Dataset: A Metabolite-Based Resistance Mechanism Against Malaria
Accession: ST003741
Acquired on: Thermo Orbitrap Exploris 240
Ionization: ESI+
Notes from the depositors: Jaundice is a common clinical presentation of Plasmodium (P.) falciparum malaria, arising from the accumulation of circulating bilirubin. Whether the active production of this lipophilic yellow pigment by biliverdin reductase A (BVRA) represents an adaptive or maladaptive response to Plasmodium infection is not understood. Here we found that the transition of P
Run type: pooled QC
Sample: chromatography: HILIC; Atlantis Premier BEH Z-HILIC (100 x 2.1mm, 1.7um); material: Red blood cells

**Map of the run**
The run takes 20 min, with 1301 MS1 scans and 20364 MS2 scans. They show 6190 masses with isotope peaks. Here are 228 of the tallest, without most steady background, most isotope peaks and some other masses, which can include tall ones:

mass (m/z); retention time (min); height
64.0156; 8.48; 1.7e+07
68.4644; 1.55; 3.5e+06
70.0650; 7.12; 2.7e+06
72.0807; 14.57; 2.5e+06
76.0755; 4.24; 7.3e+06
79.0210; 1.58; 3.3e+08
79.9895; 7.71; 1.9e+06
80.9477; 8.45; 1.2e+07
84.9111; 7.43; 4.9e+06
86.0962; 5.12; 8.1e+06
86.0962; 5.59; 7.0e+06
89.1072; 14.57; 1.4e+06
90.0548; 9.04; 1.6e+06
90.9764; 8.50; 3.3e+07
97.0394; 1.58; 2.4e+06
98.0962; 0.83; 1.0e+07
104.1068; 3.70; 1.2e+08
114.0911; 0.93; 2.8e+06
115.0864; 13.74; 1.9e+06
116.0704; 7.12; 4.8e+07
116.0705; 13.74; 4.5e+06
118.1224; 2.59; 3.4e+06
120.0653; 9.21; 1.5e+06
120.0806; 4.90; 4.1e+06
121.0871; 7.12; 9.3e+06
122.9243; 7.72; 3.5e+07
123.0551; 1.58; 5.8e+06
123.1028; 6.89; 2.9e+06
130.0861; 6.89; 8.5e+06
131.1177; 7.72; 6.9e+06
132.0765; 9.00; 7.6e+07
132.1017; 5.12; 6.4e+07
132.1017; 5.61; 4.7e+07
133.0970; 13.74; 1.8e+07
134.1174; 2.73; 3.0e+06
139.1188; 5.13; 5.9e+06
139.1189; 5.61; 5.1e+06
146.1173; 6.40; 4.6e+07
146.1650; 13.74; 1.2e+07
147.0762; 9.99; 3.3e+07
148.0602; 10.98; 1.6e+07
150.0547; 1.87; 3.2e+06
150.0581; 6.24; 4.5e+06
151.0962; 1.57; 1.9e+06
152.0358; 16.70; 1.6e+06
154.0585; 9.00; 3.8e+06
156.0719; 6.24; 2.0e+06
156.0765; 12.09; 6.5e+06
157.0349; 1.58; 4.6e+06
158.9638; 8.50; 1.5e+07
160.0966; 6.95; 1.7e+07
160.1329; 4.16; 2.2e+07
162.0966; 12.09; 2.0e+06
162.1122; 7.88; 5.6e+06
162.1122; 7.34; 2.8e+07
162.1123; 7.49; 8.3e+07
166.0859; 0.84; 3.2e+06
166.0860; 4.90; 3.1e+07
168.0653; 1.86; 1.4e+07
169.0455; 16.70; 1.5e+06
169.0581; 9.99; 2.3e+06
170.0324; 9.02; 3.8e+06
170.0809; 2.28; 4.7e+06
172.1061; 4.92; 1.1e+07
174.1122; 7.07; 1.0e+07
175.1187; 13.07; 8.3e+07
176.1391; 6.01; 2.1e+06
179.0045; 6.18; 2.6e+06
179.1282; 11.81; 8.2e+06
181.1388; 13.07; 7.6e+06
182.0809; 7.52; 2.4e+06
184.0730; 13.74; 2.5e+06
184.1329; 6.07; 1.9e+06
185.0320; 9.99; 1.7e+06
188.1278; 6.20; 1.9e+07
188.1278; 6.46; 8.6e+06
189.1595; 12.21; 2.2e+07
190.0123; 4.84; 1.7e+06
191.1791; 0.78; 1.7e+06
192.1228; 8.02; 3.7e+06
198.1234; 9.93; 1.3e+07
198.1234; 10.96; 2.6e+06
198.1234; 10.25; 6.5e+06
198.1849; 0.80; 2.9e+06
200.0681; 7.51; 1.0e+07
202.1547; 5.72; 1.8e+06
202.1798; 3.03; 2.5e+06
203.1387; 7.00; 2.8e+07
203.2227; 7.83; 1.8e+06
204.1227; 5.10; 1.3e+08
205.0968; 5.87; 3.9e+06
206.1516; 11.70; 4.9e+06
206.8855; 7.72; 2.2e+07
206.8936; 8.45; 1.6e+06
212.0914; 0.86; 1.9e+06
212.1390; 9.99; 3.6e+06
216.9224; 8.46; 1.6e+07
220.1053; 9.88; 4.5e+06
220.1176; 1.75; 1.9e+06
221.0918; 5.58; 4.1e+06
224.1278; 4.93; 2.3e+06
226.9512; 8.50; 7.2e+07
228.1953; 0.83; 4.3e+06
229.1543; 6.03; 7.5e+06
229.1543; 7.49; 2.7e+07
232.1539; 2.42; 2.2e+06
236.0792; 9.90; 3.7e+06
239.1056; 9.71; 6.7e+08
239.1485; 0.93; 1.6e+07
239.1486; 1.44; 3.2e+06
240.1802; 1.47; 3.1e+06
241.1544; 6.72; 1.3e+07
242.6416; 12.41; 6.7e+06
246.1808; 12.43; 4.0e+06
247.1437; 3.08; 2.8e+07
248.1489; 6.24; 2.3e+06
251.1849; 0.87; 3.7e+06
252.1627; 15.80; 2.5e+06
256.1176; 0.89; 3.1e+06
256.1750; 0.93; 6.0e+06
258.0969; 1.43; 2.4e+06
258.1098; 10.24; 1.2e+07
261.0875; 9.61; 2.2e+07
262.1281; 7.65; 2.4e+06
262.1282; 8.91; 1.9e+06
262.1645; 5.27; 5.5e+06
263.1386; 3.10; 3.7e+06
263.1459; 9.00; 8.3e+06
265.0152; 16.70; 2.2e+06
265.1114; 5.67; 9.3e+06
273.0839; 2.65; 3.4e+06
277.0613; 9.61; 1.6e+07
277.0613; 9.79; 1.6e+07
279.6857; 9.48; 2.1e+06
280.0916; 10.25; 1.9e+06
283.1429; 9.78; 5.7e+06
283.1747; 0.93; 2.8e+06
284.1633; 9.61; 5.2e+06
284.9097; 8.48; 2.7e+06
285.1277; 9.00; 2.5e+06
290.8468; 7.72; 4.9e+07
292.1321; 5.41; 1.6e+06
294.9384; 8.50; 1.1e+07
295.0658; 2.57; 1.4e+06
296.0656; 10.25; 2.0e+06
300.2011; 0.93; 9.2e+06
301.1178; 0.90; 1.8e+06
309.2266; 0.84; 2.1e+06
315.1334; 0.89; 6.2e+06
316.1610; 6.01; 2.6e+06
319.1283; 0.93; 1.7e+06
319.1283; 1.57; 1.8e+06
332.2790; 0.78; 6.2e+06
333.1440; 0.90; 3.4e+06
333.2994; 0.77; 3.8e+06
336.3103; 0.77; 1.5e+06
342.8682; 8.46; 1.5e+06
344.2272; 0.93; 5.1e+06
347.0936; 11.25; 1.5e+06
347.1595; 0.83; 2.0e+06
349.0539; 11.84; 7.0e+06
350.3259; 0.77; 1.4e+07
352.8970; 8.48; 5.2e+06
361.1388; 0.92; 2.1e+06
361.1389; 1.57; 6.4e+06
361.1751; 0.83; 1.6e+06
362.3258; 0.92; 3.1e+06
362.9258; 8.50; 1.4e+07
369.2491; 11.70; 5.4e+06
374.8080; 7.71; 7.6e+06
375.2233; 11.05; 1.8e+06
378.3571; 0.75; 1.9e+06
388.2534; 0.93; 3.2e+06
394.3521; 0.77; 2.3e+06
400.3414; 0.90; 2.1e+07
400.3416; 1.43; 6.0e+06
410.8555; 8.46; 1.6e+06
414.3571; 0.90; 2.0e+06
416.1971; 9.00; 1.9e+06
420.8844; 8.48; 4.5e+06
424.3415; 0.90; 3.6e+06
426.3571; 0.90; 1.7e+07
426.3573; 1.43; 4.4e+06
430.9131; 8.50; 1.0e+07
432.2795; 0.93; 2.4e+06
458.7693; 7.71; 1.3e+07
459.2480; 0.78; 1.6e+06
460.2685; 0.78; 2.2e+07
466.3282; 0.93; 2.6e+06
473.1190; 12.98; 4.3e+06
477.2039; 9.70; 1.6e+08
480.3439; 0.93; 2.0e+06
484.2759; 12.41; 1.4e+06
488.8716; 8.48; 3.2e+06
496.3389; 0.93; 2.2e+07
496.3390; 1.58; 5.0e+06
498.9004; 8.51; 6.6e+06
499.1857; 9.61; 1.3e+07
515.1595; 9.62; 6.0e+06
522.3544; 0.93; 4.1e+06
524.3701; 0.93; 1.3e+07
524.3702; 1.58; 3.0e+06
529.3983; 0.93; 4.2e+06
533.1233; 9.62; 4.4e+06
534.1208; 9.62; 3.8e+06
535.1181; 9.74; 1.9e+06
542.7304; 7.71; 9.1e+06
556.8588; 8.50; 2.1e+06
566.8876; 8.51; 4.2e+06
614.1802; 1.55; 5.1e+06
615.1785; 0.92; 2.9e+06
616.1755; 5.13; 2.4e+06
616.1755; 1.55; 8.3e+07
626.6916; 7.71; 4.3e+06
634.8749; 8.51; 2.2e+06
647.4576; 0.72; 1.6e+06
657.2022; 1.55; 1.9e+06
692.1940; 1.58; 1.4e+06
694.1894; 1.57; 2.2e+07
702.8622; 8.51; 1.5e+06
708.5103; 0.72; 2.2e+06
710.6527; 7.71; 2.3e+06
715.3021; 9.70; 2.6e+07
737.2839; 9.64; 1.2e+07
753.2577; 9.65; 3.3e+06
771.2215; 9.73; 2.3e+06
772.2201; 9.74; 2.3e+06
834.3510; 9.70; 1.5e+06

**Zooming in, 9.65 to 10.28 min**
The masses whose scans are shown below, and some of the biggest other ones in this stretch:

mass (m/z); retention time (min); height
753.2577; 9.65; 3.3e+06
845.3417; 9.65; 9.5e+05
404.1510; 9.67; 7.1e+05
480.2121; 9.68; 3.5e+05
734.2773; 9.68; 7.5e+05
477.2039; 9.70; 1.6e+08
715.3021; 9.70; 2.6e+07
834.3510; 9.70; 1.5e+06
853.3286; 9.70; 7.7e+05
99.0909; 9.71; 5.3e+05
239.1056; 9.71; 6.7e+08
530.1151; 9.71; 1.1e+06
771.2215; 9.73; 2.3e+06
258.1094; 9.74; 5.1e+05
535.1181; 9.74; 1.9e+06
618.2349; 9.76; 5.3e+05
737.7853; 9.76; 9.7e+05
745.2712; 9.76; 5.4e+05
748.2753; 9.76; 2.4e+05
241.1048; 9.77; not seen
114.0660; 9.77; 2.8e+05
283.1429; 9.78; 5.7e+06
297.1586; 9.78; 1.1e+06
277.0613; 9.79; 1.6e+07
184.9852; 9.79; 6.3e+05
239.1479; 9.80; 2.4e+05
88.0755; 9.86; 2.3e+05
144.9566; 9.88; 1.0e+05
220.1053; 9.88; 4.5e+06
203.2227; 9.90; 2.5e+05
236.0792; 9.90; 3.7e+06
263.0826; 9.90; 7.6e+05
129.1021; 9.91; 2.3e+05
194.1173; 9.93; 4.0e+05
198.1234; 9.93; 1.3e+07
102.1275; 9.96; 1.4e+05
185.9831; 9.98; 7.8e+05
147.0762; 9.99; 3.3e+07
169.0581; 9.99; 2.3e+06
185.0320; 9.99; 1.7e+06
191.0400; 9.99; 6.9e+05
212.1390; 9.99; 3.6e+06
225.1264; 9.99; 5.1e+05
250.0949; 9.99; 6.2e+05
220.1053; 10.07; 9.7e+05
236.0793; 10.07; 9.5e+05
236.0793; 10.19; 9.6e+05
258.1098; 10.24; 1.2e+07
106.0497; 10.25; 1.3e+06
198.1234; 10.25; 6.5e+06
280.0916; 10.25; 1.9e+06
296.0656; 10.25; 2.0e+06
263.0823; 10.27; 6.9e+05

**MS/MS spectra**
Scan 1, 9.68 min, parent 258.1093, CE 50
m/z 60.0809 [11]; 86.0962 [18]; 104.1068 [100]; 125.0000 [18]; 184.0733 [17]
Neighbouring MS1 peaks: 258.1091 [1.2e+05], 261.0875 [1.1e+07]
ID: Assigned ions: 125.0000 C2H6O4P+, 104.1068 C5H14NO+, 86.0962 C5H12N+. Putatively Glycero-3-phosphocholine (C8H21NO6P, [M]+): C[N+](C)(C)CCOP(=O)(O)OCC(O)CO

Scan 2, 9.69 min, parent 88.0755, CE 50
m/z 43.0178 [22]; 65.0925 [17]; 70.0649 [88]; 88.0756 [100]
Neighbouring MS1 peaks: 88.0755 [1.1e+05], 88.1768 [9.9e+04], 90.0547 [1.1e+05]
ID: Peaks explained: 70.0649 C4H8N+, 43.0178 C2H3O+. Composition C4H10NO+; not identified further. May be an in-source fragment. Confidence 1.00.

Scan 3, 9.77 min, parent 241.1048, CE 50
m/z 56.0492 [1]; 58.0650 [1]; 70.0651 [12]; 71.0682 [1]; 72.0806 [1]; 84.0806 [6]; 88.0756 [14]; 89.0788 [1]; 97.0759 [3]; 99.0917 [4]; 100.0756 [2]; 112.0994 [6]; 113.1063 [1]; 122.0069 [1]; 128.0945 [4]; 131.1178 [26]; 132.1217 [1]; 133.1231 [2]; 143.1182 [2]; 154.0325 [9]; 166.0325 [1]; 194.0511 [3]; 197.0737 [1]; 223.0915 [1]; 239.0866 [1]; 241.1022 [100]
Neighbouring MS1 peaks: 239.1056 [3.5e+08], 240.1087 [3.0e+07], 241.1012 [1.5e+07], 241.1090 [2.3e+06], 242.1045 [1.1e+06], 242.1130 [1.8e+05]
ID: Unassigned.

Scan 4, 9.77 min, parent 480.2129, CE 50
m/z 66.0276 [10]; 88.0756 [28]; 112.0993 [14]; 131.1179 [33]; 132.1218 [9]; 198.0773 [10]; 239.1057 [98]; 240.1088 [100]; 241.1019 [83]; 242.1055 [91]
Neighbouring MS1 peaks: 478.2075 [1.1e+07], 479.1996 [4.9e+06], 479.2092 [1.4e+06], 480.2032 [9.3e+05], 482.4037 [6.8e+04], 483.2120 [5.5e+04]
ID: No confident match or formula. The spectrum may be mixed.

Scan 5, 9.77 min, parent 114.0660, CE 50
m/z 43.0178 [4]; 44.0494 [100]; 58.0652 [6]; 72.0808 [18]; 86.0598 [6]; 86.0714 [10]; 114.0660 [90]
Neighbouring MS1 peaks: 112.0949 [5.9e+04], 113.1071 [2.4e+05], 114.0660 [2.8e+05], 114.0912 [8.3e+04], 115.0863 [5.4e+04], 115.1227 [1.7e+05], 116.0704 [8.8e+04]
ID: Likely Creatinine, CN1CC(=O)NC1=N (C4H7N3O, [M+H]+). Confidence 0.87. Likely class: Carboxylic acids and derivatives.
Ranked candidates for C4H7N3O [M+H]+:
  87% Creatinine, CN1CC(=O)NC1=N
  13% not listed

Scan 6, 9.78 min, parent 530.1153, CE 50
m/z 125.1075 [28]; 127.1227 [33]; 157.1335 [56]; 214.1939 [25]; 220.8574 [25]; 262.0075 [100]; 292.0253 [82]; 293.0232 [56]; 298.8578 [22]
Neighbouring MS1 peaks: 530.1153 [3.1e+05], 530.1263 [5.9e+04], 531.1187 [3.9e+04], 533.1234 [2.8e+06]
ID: Unknown.

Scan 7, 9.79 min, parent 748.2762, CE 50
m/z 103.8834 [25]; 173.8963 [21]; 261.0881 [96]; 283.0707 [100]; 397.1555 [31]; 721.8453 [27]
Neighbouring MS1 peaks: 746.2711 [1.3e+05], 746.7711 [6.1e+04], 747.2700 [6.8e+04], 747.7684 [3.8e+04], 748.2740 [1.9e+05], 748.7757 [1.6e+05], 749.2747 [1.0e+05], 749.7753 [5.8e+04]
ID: Candidate ion formulas, none certain: C47H39N3NaO5+ 0.22.

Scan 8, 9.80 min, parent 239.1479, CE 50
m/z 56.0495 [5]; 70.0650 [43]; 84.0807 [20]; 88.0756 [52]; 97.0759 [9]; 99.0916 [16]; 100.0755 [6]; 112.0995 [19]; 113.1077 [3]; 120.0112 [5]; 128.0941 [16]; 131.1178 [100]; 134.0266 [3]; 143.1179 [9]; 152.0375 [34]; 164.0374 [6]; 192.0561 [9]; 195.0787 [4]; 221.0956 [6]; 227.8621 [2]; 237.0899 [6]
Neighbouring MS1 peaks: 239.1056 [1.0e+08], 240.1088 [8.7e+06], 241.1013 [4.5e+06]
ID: Unknown. The spectrum may be mixed.

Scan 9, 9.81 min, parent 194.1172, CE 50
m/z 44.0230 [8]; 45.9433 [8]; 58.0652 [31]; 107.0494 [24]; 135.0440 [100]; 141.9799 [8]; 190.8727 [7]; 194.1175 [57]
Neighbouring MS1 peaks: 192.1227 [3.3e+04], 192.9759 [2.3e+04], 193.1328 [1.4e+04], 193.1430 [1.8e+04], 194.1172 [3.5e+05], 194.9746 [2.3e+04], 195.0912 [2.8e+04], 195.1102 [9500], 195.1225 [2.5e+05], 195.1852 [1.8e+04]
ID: Neutral losses: C3H9N to 135.0440.

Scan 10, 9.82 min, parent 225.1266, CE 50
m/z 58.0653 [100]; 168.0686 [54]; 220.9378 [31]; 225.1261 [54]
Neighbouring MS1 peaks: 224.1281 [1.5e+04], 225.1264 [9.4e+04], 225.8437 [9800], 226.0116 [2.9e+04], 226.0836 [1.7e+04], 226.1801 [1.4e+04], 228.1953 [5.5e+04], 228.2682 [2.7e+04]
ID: Assigned ions: 168.0686 C5H14NO3S+, 58.0653 C3H8N+. Ion C8H21N2O3S+, likely [M+H]+ of C8H20N2O3S; structure open. Confidence 0.71.

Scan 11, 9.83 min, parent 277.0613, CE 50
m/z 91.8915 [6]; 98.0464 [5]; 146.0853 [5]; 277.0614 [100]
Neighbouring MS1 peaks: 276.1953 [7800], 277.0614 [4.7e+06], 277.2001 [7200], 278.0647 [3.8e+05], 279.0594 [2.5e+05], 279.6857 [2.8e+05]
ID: Composition C8H18KN2O4S+; not identified further. This ion alone may not settle the call.

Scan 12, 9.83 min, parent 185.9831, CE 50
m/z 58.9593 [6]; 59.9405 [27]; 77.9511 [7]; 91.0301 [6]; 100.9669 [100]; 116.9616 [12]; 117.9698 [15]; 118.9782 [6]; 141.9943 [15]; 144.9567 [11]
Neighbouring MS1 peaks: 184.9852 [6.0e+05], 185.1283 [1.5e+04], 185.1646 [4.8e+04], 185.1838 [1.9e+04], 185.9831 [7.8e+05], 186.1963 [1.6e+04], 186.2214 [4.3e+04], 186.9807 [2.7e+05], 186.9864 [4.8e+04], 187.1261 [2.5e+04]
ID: Likely inorganic or metal-containing ion. Confidence 0.80.

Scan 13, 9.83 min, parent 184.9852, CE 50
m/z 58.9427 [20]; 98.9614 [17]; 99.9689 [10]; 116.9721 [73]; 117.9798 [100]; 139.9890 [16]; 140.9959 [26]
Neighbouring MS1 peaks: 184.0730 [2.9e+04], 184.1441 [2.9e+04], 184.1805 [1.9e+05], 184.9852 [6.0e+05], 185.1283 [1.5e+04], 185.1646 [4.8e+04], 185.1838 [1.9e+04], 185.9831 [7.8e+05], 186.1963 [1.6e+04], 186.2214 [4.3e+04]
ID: Likely inorganic or metal-containing ion. Confidence 0.80.

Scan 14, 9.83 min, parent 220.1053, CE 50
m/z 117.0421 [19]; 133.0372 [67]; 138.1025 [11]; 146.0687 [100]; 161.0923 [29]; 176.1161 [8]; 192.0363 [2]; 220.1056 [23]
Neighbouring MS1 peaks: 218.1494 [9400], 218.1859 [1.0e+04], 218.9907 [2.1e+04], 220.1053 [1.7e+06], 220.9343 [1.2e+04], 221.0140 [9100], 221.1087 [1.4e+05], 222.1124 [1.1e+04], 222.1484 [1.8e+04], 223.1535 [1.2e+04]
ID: Peaks explained: 146.0687 C6H9N3Na+, 133.0372 C5H6N2NaO+, 117.0421 C5H6N2Na+. [M+Na]+ of C9H15N3O2; best candidate, uncertain: Hercynine, C[N+](C)(C)C(Cc1cnc[nH]1)C(=O)[O-]. Confidence 0.58. Likely class: Carboxylic acids and derivatives.
Ranked candidates for C9H15N3O2 [M+Na]+:
  58% Hercynine, C[N+](C)(C)C(Cc1cnc[nH]1)C(=O)[O-]
  42% not listed

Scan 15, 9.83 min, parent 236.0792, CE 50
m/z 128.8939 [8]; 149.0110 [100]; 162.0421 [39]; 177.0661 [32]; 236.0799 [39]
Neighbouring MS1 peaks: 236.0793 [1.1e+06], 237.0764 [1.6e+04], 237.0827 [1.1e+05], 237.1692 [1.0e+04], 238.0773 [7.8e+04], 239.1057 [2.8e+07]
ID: Appears at about the same time as scan 14, and the two masses fit one molecule, C9H15N3O2, as [M+Na]+ there and [M+K]+ here. [M+K]+ of C9H15N3O2; best candidate, uncertain: Hercynine, C[N+](C)(C)C(Cc1cnc[nH]1)C(=O)[O-]. Confidence 0.65. Likely class: Carboxylic acids and derivatives. This ion alone may not settle the call.

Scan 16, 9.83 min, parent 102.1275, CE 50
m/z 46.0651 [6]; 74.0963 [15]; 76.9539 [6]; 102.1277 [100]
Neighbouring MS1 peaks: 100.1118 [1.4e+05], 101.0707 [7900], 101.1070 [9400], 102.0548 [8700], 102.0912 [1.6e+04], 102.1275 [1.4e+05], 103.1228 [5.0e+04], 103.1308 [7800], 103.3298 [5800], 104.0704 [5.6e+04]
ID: Neutral losses: C2H4 to 74.0963, C4H8 to 46.0651. Assigned product ions: 74.0963 C4H12N+, 46.0651 C2H8N+. Ion C6H16N+, likely [M+H]+ of C6H15N; structure open. Confidence 0.84. Likely class: Organonitrogen compounds.
Ranked candidates for C6H15N [M+H]+:
  48% Triethylamine, CCN(CC)CC
  6% hexylamine, CCCCCCN
  46% not listed

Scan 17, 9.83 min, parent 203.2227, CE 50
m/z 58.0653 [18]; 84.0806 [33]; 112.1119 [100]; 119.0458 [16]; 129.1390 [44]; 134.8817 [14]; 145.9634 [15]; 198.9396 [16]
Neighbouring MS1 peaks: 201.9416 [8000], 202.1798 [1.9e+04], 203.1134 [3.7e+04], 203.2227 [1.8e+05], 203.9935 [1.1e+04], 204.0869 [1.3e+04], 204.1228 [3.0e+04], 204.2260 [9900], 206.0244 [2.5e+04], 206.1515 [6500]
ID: Composition C10H27N4+; not identified further. A better scan would help confirm this. Much of the strong signal is not assigned to this ion.

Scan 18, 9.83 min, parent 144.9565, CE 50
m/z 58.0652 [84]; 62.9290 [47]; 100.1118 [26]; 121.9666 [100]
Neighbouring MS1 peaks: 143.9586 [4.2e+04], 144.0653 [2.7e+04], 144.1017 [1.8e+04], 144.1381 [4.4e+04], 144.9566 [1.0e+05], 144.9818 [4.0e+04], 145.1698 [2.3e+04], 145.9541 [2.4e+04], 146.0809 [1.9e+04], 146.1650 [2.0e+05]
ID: Likely inorganic or metal-containing ion. Confidence 0.80.

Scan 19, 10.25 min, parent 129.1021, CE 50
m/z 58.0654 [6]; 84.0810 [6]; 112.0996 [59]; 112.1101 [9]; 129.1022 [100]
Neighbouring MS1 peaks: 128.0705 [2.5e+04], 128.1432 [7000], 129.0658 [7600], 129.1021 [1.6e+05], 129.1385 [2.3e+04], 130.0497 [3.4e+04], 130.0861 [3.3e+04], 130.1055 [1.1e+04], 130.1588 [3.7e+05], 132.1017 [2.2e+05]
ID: Neutral losses: CH3NO to 84.0810. Ion C6H13N2O+, likely [M+H]+ of C6H12N2O; structure open. Confidence 0.79.
Ranked candidates for C6H12N2O [M+H]+:
  32% NC1CCCCNC1=O
  4% CCC1=NCCCN1O
  3% N-(piperidin-3-ylmethylidene)hydroxylamine, ON=CC1CCCNC1
  61% not listed

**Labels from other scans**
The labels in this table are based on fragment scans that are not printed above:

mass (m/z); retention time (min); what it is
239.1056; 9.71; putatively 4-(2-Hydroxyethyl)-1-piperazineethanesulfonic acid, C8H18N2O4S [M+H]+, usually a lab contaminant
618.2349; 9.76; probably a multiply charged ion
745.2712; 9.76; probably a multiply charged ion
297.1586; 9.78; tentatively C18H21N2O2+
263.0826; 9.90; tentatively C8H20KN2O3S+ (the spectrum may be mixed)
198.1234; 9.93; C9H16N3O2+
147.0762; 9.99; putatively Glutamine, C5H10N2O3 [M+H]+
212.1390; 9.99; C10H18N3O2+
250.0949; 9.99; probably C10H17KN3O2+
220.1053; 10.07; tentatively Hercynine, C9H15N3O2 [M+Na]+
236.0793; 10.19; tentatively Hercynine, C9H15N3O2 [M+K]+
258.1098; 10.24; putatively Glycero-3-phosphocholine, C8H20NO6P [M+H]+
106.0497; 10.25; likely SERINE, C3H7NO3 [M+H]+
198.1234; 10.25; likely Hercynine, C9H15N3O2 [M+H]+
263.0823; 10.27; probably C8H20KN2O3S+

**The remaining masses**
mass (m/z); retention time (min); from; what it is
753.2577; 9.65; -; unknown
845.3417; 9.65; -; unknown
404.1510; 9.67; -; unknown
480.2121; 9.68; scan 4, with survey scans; probably an isotope peak of 477.2039
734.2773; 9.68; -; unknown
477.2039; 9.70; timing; probably [2M+H]+ of the molecule that gives 239.1056 (C8H18N2O4S), usually a lab contaminant
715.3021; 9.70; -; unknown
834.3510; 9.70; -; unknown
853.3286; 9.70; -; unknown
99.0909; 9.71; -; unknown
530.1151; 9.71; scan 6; unknown
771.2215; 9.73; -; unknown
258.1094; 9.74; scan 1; putatively Glycero-3-phosphocholine, C8H21NO6P [M]+
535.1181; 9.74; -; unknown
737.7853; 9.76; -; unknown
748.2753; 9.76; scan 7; unknown
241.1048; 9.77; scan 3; unknown
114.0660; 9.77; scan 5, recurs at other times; likely Creatinine, C4H7N3O [M+H]+ (perhaps background, or a peak's tail)
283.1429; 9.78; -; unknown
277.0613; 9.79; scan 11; probably C8H18KN2O4S+
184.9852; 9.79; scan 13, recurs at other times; probably an inorganic or metal-containing ion (perhaps background, or a peak's tail)
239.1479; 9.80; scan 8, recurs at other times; unknown (perhaps background, or a peak's tail)
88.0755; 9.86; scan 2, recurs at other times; C4H10NO+ (perhaps background, or a peak's tail)
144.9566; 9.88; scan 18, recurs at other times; probably an inorganic or metal-containing ion (perhaps background, or a peak's tail)
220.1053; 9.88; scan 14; tentatively Hercynine, C9H15N3O2 [M+Na]+
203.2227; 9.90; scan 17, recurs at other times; probably C10H27N4+ (the spectrum may be mixed) (perhaps background, or a peak's tail)
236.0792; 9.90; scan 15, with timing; probably [M+K]+ of the molecule that gives 220.1053 (tentatively Hercynine)
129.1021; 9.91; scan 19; probably C6H12N2O [M+H]+
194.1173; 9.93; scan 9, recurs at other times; unknown (perhaps background, or a peak's tail)
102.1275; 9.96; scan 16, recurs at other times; probably C6H15N [M+H]+ (perhaps background, or a peak's tail)
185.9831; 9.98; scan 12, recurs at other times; probably an inorganic or metal-containing ion (perhaps background, or a peak's tail)
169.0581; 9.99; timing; probably [M+Na]+ of the molecule that gives 147.0762 (putatively Glutamine)
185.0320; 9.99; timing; probably [M+K]+ of the molecule that gives 147.0762 (putatively Glutamine)
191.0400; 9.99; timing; probably [M+2Na-H]+ of the molecule that gives 147.0762 (putatively Glutamine)
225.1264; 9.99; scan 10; probably C8H20N2O3S [M+H]+
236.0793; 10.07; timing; probably [M+K]+ of the molecule that gives 220.1053 (tentatively Hercynine)
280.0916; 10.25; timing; probably [M+Na]+ of the molecule that gives 258.1098 (putatively Glycero-3-phosphocholine)
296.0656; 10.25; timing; probably [M+K]+ of the molecule that gives 258.1098 (putatively Glycero-3-phosphocholine)

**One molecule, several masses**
- At 9.71 min, 2 masses probably come from one molecule, putatively 4-(2-Hydroxyethyl)-1-piperazineethanesulfonic acid (C8H18N2O4S), usually a lab contaminant: 239.1056 [M+H]+ and 477.2039 [2M+H]+.
- At 9.88 min, 2 masses probably come from one molecule, tentatively Hercynine (C9H15N3O2): 220.1053 [M+Na]+ and 236.0792 [M+K]+.
- At 9.99 min, 4 masses probably come from one molecule, putatively Glutamine (C5H10N2O3): 147.0762 [M+H]+, 169.0581 [M+Na]+, 185.0320 [M+K]+ and 191.0400 [M+2Na-H]+.
- At 10.07 min, 2 masses probably come from one molecule, tentatively Hercynine (C9H15N3O2): 220.1053 [M+Na]+ and 236.0793 [M+K]+.
- At 10.24 min, 3 masses probably come from one molecule, putatively Glycero-3-phosphocholine (C8H20NO6P): 258.1098 [M+H]+, 280.0916 [M+Na]+ and 296.0656 [M+K]+.